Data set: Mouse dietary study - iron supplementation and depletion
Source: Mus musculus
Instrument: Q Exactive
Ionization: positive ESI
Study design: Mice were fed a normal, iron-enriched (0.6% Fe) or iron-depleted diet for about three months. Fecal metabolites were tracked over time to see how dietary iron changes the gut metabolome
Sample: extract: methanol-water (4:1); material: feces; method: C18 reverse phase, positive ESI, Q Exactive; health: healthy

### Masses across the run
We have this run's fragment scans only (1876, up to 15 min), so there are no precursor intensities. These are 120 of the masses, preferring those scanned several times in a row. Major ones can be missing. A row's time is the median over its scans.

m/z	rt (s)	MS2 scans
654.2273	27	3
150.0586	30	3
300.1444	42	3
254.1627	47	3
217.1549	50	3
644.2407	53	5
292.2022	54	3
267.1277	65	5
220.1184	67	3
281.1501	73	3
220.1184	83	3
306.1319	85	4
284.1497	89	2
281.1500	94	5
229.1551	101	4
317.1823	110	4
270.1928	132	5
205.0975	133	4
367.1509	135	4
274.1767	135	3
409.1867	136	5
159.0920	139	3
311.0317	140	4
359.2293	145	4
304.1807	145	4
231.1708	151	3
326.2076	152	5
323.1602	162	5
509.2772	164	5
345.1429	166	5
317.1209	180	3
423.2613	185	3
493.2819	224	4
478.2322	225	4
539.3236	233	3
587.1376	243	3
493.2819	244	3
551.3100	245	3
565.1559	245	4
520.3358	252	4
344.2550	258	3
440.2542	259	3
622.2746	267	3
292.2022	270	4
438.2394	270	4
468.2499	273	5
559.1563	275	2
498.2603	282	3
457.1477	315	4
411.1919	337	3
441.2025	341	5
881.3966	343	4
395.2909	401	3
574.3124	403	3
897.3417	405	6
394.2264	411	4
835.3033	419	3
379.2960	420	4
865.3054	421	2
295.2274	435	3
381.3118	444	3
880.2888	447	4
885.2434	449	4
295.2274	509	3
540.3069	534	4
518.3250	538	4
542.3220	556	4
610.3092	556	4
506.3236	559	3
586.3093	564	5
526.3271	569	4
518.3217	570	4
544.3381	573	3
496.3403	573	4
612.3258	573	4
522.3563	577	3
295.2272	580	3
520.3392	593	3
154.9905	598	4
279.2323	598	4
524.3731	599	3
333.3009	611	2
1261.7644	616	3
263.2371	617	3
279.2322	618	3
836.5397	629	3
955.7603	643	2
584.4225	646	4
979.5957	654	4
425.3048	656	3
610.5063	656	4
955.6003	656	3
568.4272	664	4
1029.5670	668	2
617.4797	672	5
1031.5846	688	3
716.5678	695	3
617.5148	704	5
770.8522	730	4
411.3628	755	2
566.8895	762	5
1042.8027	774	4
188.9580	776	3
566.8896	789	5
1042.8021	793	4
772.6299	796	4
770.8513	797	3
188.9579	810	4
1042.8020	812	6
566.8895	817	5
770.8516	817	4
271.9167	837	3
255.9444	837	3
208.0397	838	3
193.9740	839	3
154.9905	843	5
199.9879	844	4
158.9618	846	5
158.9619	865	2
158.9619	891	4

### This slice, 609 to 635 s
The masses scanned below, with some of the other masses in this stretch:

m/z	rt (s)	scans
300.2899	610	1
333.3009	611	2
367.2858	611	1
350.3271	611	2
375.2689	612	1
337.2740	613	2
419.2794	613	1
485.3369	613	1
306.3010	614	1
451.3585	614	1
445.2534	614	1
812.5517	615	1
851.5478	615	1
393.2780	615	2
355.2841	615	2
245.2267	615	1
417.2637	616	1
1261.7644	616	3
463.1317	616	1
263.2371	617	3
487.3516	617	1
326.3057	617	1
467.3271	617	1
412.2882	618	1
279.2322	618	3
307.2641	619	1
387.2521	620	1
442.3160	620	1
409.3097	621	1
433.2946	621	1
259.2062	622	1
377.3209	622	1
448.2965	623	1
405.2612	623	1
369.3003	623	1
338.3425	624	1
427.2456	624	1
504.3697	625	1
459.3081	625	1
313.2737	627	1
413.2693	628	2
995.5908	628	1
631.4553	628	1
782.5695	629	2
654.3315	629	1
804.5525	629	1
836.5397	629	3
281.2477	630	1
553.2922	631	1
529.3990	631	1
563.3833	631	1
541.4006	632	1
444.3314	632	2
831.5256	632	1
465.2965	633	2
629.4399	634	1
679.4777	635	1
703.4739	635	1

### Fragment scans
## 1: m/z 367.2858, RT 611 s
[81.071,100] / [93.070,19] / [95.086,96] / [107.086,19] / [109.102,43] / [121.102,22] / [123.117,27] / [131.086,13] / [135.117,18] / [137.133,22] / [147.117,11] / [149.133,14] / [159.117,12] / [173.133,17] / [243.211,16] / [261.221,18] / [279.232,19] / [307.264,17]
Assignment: Ion C22H39O4+, likely [M+H]+ of C22H38O4; structure open. Likely class: Fatty Acyls.
Annotated peaks: 81.071 C6H9+; 93.070 C7H9+; 95.086 C7H11+; 107.086 C8H11+; 109.102 C8H13+; 121.102 C9H13+; 123.117 C9H15+; 131.086 C10H11+; 135.117 C10H15+; 137.133 C10H17+; 147.117 C11H15+; 149.133 C11H17+; 159.117 C12H15+; 173.133 C13H17+; 261.221 C18H29O+ (loss of C4H10O3); 279.232 C18H31O2+ (loss of C4H8O2); 307.264 C20H35O2+ (loss of C2H4O2)

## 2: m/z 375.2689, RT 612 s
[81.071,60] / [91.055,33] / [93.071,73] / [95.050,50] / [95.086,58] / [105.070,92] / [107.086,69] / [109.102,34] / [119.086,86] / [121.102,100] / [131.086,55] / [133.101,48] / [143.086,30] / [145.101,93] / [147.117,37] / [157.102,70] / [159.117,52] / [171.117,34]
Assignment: Ion formula probably C27H35O+.
Annotated peaks: 81.071 C6H9+; 91.055 C7H7+; 93.071 C7H9+; 95.050 C6H7O+; 95.086 C7H11+; 105.070 C8H9+; 107.086 C8H11+; 109.102 C8H13+; 119.086 C9H11+; 121.102 C9H13+; 131.086 C10H11+; 133.101 C10H13+; 143.086 C11H11+; 145.101 C11H13+; 147.117 C11H15+; 157.102 C12H13+; 159.117 C12H15+; 171.117 C13H15+
Candidates, with the chance of each: 13% 3-hydroxy-10'-apo-alpha-carotenal, CC(C=CC=O)=CC=CC=C(C)C=CC=C(C)C=CC1C(C)=CC(O)CC1(C)C as [M+H-H2O]+; 9% CC(C=CC=O)=CC=CC=C(C)C=CC=C(C)C=CC1C(C)=CC=CC1(C)C as [M+H]+ (in silico); 78% something else

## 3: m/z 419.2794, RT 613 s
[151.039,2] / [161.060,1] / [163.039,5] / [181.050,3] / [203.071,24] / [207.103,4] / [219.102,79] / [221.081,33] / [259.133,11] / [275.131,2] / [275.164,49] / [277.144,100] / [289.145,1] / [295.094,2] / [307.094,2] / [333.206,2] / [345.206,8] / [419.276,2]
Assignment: Ion C25H39O5+, likely [M+H]+ of C25H38O5; structure open.
Annotated peaks: 163.039 C9H7O3+; 203.071 C12H11O3+; 219.102 C13H15O3+; 221.081 C12H13O4+ (loss of C13H26O); 259.133 C16H19O3+ (loss of C9H20O2); 275.164 C17H23O3+ (loss of C8H16O2); 277.144 C16H21O4+ (loss of C9H18O); 345.206 C21H29O4+ (loss of C4H10O); 419.276 C25H39O5+ (precursor)

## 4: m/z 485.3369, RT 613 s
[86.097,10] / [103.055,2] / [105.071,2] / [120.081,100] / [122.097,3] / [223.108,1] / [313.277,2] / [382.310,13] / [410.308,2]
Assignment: Ion C29H45N2O4+, likely [M+H]+ of C29H44N2O4; structure open. Likely class: Carboxylic acids and derivatives.
Annotated peaks: 86.097 C5H12N+; 120.081 C8H10N+; 382.310 C26H40NO+ (loss of C3H5NO3)
Candidates for C29H44N2O4 [M+H]+, with the chance of each: 11% CCCCCC=CCC=CCCCCCCCC(=O)NCC(=O)NC(Cc1ccccc1)C(=O)O (in silico); 6% CCCCCC=CCC=CCCCCCCCC(=O)NC(Cc1ccccc1)C(=O)NCC(=O)O (in silico); 83% something else

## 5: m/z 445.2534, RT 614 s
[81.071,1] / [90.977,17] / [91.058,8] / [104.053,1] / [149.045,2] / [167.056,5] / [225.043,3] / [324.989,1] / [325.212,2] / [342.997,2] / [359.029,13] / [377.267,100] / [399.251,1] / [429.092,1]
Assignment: Candidate ion formulas, none certain: C21H37N2O8+ 0.15.

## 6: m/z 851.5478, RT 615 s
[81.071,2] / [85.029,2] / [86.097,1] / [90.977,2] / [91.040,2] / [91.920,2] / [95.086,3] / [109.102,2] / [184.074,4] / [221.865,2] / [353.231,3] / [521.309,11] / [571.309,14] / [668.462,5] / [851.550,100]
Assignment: By mass alone: 109.102 C8H13+, 95.086 C7H11+, 91.040 C3H7O3+, 86.097 C5H12N+, 85.029 C4H5O2+, 81.071 C6H9+.

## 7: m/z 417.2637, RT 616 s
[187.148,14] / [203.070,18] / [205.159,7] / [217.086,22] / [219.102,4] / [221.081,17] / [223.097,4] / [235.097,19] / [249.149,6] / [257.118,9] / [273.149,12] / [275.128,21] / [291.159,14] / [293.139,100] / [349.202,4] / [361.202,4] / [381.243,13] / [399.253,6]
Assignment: Tentatively Colupox a, CC(C)=CCC1(CC=C(C)C)C(=O)C(C(=O)C(C)C)=C2OC(C(C)(C)O)CC2=C1O (C25H36O5, [M+H]+).
Annotated peaks: 187.148 C14H19+; 203.070 C12H11O3+; 205.159 C14H21O+; 217.086 C13H13O3+; 221.081 C12H13O4+ (loss of C13H24O); 223.097 C12H15O4+ (loss of C13H22O); 235.097 C13H15O4+ (loss of C12H22O); 249.149 C15H21O3+ (loss of C10H16O2); 257.118 C16H17O3+ (loss of C9H20O2); 273.149 C17H21O3+ (loss of C8H16O2); 275.128 C16H19O4+ (loss of C9H18O); 291.159 C17H23O4+ (loss of C8H14O); 293.139 C16H21O5+ (loss of C9H16); 381.243 C25H33O3+ (loss of 2 H2O); 399.253 C25H35O4+ (loss of H2O)
Candidates for C25H36O5 [M+H]+, with the chance of each: 51% Colupox a, CC(C)=CCC1(CC=C(C)C)C(=O)C(C(=O)C(C)C)=C2OC(C(C)(C)O)CC2=C1O; 7% CC(C)=CCC1=C2OC(C(C)(C)O)CC2(CC=C(C)C)C(=O)C(C(=O)C(C)C)=C1O; 3% Colupox b, CC(C)=CCC12CC(C(C)C)OC1=C(CC1OC1(C)C)C(O)=C(C(=O)C(C)C)C2=O; 39% something else

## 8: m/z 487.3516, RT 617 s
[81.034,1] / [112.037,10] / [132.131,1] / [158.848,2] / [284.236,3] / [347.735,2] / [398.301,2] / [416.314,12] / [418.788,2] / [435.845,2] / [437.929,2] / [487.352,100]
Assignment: Ion formula probably C27H48N2NaO4+.
Annotated peaks: 81.034 C5H5O+; 112.037 C3H7NNaO2+; 284.236 C18H31NNa+; 416.314 C24H43NNaO3+ (loss of C3H5NO); 487.352 C27H48N2NaO4+ (precursor)
Candidates for C27H48N2O4 [M+Na]+, with the chance of each: 13% CCCCCC=CCC=CCCCCCCCC(=O)NC(C(=O)NC(C)C(=O)O)C(C)CC (in silico); 87% something else

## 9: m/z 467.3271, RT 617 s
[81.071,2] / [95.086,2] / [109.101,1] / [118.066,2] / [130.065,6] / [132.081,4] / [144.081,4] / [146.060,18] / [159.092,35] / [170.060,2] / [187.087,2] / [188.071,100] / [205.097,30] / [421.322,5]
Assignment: Tentatively the lipid FA 18:2 amide of tryptophan (C29H42N2O3, [M+H]+).
Annotated peaks: 130.065 C9H8N+; 132.081 C9H10N+; 146.060 C9H8NO+; 159.092 C10H11N2+; 188.071 C11H10NO2+; 205.097 C11H13N2O2+; 421.322 C28H41N2O+ (loss of CH2O2)

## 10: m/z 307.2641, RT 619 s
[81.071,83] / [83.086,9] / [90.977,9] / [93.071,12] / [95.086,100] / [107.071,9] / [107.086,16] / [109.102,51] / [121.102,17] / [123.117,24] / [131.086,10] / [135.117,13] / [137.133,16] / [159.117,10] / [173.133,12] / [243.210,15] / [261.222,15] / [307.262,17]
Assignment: Ion C20H35O2+, likely [M+H]+ of C20H34O2; structure open. Likely class: Fatty Acyls.
Annotated peaks: 81.071 C6H9+; 83.086 C6H11+; 93.071 C7H9+; 95.086 C7H11+; 107.086 C8H11+; 109.102 C8H13+ (loss of C12H22O2); 121.102 C9H13+ (loss of C11H22O2); 123.117 C9H15+ (loss of C11H20O2); 131.086 C10H11+; 135.117 C10H15+ (loss of C10H20O2); 137.133 C10H17+ (loss of C10H18O2); 159.117 C12H15+; 243.210 C18H27+; 261.222 C18H29O+ (loss of C2H6O); 307.262 C20H35O2+ (precursor)

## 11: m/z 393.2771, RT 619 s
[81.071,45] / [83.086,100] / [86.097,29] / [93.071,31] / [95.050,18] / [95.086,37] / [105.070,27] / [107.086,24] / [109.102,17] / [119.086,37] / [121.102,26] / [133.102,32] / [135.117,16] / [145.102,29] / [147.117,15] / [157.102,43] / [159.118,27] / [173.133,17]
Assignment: Formula C22H36N2O4 ([M+H]+), rings plus double bonds: 6. No structure assigned.
Annotated peaks: 81.071 C6H9+; 83.086 C6H11+; 86.097 C5H12N+; 93.071 C7H9+; 95.050 C6H7O+; 95.086 C7H11+; 105.070 C8H9+; 107.086 C8H11+; 109.102 C8H13+; 119.086 C9H11+; 121.102 C9H13+; 133.102 C10H13+; 135.117 C10H15+; 145.102 C11H13+; 147.117 C11H15+; 157.102 C12H13+; 159.118 C12H15+; 173.133 C13H17+

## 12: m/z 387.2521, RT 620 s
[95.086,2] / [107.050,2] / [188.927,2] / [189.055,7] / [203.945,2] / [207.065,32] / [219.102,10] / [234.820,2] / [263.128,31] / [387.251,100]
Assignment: By mass alone: 107.050 C7H7O+, 95.086 C7H11+. Candidate ion formulas, none certain: C24H35O4+ 0.40.

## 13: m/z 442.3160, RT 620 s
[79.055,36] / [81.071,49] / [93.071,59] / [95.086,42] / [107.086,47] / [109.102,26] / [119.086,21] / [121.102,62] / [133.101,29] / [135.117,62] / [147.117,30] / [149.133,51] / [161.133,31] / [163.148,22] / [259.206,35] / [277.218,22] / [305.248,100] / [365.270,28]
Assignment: Ion formula probably C24H44NO6+.
Annotated peaks: 79.055 C6H7+; 81.071 C6H9+; 93.071 C7H9+; 95.086 C7H11+; 107.086 C8H11+; 109.102 C8H13+; 119.086 C9H11+; 121.102 C9H13+; 133.101 C10H13+; 135.117 C10H15+; 147.117 C11H15+; 149.133 C11H17+; 161.133 C12H17+; 163.148 C12H19+; 277.218 C18H29O2+ (loss of C6H15NO4); 305.248 C20H33O2+ (loss of C4H11NO4); 365.270 C22H37O4+ (loss of C2H7NO2)

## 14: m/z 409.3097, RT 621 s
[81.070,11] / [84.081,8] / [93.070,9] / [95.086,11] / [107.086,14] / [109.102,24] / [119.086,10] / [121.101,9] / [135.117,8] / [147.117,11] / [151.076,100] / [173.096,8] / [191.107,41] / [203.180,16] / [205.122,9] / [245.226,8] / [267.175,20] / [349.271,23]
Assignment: Ion formula C28H41O2+; adduct and structure open.
Annotated peaks: 81.070 C6H9+; 93.070 C7H9+; 95.086 C7H11+; 107.086 C8H11+; 109.102 C8H13+; 119.086 C9H11+; 121.101 C9H13+; 135.117 C10H15+; 147.117 C11H15+; 151.076 C9H11O2+; 173.096 C12H13O+; 191.107 C12H15O2+; 203.180 C15H23+; 267.175 C19H23O+ (loss of C9H18O)

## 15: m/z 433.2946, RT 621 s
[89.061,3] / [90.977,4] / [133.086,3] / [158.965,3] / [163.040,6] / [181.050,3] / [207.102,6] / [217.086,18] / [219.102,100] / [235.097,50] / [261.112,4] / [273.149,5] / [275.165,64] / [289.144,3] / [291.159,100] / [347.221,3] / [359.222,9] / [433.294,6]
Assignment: Ion formula probably C26H41O5+.
Annotated peaks: 163.040 C9H7O3+; 207.102 C12H15O3+; 217.086 C13H13O3+; 219.102 C13H15O3+; 235.097 C13H15O4+ (loss of C13H26O); 261.112 C15H17O4+ (loss of C11H24O); 273.149 C17H21O3+ (loss of C9H20O2); 275.165 C17H23O3+ (loss of C9H18O2); 291.159 C17H23O4+ (loss of C9H18O); 359.222 C22H31O4+ (loss of C4H10O); 433.294 C26H41O5+ (precursor)

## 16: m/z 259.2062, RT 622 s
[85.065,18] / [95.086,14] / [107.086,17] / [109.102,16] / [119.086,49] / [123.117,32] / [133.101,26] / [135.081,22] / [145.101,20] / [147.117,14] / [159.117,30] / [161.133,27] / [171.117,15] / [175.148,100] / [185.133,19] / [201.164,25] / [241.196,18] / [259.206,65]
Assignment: Ion formula C18H27O+; adduct and structure open. Likely class: Prenol lipids.
Annotated peaks: 85.065 C5H9O+ (loss of C13H18); 95.086 C7H11+ (loss of C11H16O); 107.086 C8H11+ (loss of C10H16O); 109.102 C8H13+ (loss of C10H14O); 119.086 C9H11+ (loss of C9H16O); 123.117 C9H15+ (loss of C9H12O); 133.101 C10H13+ (loss of C8H14O); 135.081 C9H11O+ (loss of C9H16); 145.101 C11H13+ (loss of C7H14O); 147.117 C11H15+ (loss of C7H12O); 159.117 C12H15+ (loss of C6H12O); 161.133 C12H17+ (loss of C6H10O); 171.117 C13H15+ (loss of C5H12O); 175.148 C13H19+ (loss of C5H8O); 185.133 C14H17+ (loss of C4H10O); 201.164 C15H21+ (loss of C3H6O); 241.196 C18H25+ (loss of H2O); 259.206 C18H27O+ (precursor)

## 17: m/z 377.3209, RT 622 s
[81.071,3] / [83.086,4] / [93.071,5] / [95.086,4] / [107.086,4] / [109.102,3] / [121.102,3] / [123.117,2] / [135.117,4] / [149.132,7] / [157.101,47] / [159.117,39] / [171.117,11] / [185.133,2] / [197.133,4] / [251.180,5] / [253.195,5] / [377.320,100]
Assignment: Ion formula C28H41+; adduct and structure open.
Annotated peaks: 81.071 C6H9+; 83.086 C6H11+; 93.071 C7H9+; 95.086 C7H11+; 107.086 C8H11+; 109.102 C8H13+; 121.102 C9H13+; 123.117 C9H15+; 135.117 C10H15+; 149.132 C11H17+; 157.101 C12H13+; 159.117 C12H15+; 171.117 C13H15+; 185.133 C14H17+ (loss of C14H24); 197.133 C15H17+ (loss of C13H24); 251.180 C19H23+ (loss of C9H18); 253.195 C19H25+ (loss of C9H16); 377.320 C28H41+ (precursor)
Candidates for C28H44O2 [M+H-2H2O]+, with the chance of each: 6% CC1=C(C=CC2=CCCC3(C)C2CCC3C(C)C=CC(C)C(C)C)CC(O)CC1O; 5% CC(C)C(C)C=CC(C)C1CCC2C3=C(CCC21C)C1(C)CCC(O)CC1(O)C=C3 (in silico); 89% something else

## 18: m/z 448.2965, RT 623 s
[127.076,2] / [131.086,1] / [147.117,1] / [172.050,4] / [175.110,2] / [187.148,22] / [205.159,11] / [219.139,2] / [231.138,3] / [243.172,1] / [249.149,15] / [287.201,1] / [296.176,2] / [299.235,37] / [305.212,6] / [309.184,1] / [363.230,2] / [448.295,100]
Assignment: Ion formula probably C28H38N3O2+.
Annotated peaks: 127.076 C7H11O2+; 187.148 C14H19+; 205.159 C14H21O+; 219.139 C14H19O2+; 231.138 C15H19O2+; 249.149 C13H19N3O2+•; 296.176 C18H22N3O+ (loss of C10H16O); 305.212 C17H27N3O2+•; 448.295 C28H38N3O2+ (precursor)
Candidates for C28H39N3O3 [M+H-H2O]+, with the chance of each: 20% COc1ccc2nn(CC(=O)C3CCC4C5CCC6CC(C)(O)CCC6C5CCC34C)nc2c1; 80% something else

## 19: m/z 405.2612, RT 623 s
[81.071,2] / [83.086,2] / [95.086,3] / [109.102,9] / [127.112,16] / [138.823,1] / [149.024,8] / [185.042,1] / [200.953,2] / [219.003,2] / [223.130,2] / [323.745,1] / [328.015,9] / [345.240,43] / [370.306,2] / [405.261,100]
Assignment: Ion formula probably C22H38NaO5+.
Annotated peaks: 95.086 C7H11+; 109.102 C8H13+; 127.112 C8H15O+; 149.024 C8H5O3+; 345.240 C20H34NaO3+ (loss of C2H4O2); 405.261 C22H38NaO5+ (precursor)

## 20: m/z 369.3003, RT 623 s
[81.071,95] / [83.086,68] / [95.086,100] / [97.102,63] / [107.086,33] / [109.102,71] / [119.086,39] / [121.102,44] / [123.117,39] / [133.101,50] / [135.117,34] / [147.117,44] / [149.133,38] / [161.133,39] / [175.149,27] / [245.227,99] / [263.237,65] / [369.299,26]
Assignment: Ion C22H41O4+, likely [M+H]+ of C22H40O4; structure open. Likely class: Fatty Acyls.
Annotated peaks: 81.071 C6H9+; 83.086 C6H11+; 95.086 C7H11+; 97.102 C7H13+; 107.086 C8H11+; 109.102 C8H13+; 119.086 C9H11+; 121.102 C9H13+; 123.117 C9H15+; 133.101 C10H13+; 135.117 C10H15+; 147.117 C11H15+; 149.133 C11H17+; 161.133 C12H17+; 175.149 C13H19+; 263.237 C18H31O+ (loss of C4H10O3); 369.299 C22H41O4+ (precursor)
Candidates, with the chance of each: 44% 2-(2-hydroxyethoxy)ethyl (9Z,12Z)-octadeca-9,12-dienoate, CCCCCC=CCC=CCCCCCCCC(=O)OCCOCCO as [M+H]+; 3% 2-(2-hydroxyethoxy)ethyl (Z,12R)-12-hydroxyoctadec-9-enoate, CCCCCCC(O)CC=CCCCCCCCC(=O)OCCOCCO as [M+H-H2O]+; 53% something else

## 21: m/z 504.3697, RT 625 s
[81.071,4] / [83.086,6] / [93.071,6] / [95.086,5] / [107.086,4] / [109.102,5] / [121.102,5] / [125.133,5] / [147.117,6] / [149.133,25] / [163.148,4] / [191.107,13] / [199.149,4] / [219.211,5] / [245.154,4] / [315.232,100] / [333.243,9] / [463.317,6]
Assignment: Ion C30H50NO5+, likely [M+NH4]+ of C30H46O5; structure open.
Annotated peaks: 81.071 C6H9+; 83.086 C6H11+; 93.071 C7H9+; 95.086 C7H11+; 107.086 C8H11+; 109.102 C8H13+; 121.102 C9H13+; 125.133 C9H17+; 147.117 C11H15+; 149.133 C11H17+; 163.148 C12H19+; 191.107 C12H15O2+; 199.149 C15H19+; 219.211 C16H27+; 245.154 C16H21O2+; 315.232 C21H31O2+ (loss of C9H19NO3); 333.243 C21H33O3+ (loss of C9H17NO2)

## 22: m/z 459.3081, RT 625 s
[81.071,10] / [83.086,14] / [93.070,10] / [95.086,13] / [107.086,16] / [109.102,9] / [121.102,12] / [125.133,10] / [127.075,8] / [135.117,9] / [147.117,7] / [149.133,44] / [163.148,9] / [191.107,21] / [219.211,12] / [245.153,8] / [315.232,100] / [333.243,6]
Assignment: Tentatively Chaxine B, CC(C)C(C)C=CC(C)C1CCC2C(=CC(=O)OC3(C)CCC(O)CC3=O)C(=O)CCC21C or a related isomer (C28H42O5, [M+H]+). Likely class: Prenol lipids.
Annotated peaks: 81.071 C6H9+; 83.086 C6H11+; 93.070 C7H9+; 95.086 C7H11+; 107.086 C8H11+; 109.102 C8H13+; 121.102 C9H13+; 125.133 C9H17+; 127.075 C7H11O2+; 135.117 C10H15+; 147.117 C11H15+; 149.133 C11H17+; 163.148 C12H19+; 191.107 C12H15O2+; 219.211 C16H27+; 315.232 C21H31O2+ (loss of C7H12O3); 333.243 C21H33O3+ (loss of C7H10O2)
Candidates for C28H42O5 [M+H]+, with the chance of each: 41% Chaxine B, CC(C)C(C)C=CC(C)C1CCC2C(=CC(=O)OC3(C)CCC(O)CC3=O)C(=O)CCC21C; 16% CC(C)C(C)C=CC(C)C1CCC2C(=CC(=O)OC3CCC(C)(O)C(=O)C3)C(=O)CCC21C; 43% something else

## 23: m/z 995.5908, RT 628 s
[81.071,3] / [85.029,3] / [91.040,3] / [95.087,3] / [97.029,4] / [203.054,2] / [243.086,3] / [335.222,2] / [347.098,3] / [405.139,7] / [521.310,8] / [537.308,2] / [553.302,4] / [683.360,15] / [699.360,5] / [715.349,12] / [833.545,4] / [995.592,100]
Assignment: By mass alone: 97.029 C5H5O2+, 95.087 C7H11+, 91.040 C3H7O3+, 81.071 C6H9+.

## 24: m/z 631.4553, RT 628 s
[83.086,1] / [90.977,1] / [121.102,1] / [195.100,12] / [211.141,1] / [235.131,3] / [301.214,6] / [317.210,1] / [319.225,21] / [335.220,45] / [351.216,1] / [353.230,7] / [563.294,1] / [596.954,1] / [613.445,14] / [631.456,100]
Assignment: Ion C36H64NaO7+, likely [M+Na]+ of C36H64O7; structure open. Likely class: Fatty Acyls.
Annotated peaks: 195.100 C9H16NaO3+; 235.131 C12H20NaO3+; 301.214 C18H30NaO2+; 319.225 C18H32NaO3+; 335.220 C18H32NaO4+; 353.230 C18H34NaO5+; 613.445 C36H62NaO6+ (loss of H2O); 631.456 C36H64NaO7+ (precursor)

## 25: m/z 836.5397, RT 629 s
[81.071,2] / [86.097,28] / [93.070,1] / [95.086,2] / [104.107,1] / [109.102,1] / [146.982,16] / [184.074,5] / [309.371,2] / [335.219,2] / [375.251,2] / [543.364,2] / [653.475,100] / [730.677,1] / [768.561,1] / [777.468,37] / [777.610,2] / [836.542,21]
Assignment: Precursor loses C3H9N to 777.468. By mass alone: 86.097 C5H12N+. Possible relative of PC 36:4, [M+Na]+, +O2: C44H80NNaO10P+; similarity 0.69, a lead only.

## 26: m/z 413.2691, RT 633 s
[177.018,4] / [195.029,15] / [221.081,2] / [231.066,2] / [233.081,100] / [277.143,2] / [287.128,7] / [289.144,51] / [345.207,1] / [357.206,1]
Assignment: Ion formula probably C26H37O4+.
Annotated peaks: 177.018 C9H5O4+; 233.081 C13H13O4+ (loss of C13H24); 287.128 C17H19O4+ (loss of C9H18); 289.144 C17H21O4+ (loss of C9H16)

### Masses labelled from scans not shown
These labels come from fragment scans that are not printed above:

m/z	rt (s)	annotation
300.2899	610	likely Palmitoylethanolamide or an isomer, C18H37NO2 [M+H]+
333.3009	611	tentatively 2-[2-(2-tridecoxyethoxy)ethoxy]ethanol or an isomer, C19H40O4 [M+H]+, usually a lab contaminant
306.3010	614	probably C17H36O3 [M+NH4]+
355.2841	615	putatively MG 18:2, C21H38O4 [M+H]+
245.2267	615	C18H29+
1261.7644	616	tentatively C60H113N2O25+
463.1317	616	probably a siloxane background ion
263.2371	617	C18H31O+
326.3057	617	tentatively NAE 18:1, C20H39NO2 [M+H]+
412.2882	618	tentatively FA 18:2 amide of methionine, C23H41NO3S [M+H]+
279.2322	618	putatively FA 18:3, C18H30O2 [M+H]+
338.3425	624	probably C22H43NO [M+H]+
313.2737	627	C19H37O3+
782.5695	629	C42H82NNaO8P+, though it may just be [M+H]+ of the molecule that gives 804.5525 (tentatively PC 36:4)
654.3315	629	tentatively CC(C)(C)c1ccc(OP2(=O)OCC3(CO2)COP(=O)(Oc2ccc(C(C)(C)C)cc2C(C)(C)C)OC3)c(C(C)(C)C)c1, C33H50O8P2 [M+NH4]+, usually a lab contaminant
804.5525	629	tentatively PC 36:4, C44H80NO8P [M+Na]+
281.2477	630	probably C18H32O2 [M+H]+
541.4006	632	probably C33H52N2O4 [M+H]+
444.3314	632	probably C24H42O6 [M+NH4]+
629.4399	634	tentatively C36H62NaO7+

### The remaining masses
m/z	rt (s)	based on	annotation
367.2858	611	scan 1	probably C22H38O4 [M+H]+
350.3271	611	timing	probably [M+NH4]+ of the molecule that gives 333.3009 (tentatively 2-[2-(2-tridecoxyethoxy)ethoxy]ethanol or an isomer), usually a lab contaminant
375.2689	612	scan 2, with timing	tentatively C27H35O+, though it may just be [M+H-H2O]+ of the molecule that gives 393.2780 (C22H36N2O4)
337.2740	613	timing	probably [M+H-H2O]+ of the molecule that gives 355.2841 (putatively MG 18:2)
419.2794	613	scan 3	probably C25H38O5 [M+H]+
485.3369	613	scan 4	probably C29H44N2O4 [M+H]+
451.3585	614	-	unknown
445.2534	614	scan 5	unknown
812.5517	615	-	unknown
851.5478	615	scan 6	unknown
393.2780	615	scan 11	probably C22H36N2O4 [M+H]+
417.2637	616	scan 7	tentatively Colupox a, C25H36O5 [M+H]+
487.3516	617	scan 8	tentatively C27H48N2NaO4+
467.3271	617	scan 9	tentatively FA 18:2 amide of tryptophan, C29H42N2O3 [M+H]+
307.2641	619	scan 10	probably C20H34O2 [M+H]+
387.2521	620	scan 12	unknown
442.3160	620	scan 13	tentatively C24H44NO6+
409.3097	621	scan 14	C28H41O2+
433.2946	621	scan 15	tentatively C26H41O5+
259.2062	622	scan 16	C18H27O+
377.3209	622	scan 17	C28H41+
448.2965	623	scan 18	tentatively C28H38N3O2+
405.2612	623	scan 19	tentatively C22H38NaO5+
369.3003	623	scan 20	probably C22H40O4 [M+H]+
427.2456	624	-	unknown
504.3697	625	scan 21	probably C30H46O5 [M+NH4]+
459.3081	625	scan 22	tentatively Chaxine B or an isomer, C28H42O5 [M+H]+
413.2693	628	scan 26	tentatively C26H37O4+
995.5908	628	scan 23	unknown
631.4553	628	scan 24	probably C36H64O7 [M+Na]+
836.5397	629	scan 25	unknown
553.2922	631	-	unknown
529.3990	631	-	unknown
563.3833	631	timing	probably [M+Na]+ of the molecule that gives 541.4006 (C33H52N2O4)
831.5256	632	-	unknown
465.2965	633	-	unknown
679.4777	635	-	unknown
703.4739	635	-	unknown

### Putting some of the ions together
- At 611 s, 2 masses probably come from one molecule, tentatively 2-[2-(2-tridecoxyethoxy)ethoxy]ethanol or an isomer (C19H40O4), usually a lab contaminant: 333.3009 [M+H]+ and 350.3271 [M+NH4]+.
- At 615 s, 2 masses probably come from one molecule, putatively MG 18:2 (C21H38O4): 355.2841 [M+H]+ and 337.2740 [M+H-H2O]+.
- At 632 s, 2 masses probably come from one molecule, C33H52N2O4: 541.4006 [M+H]+ and 563.3833 [M+Na]+.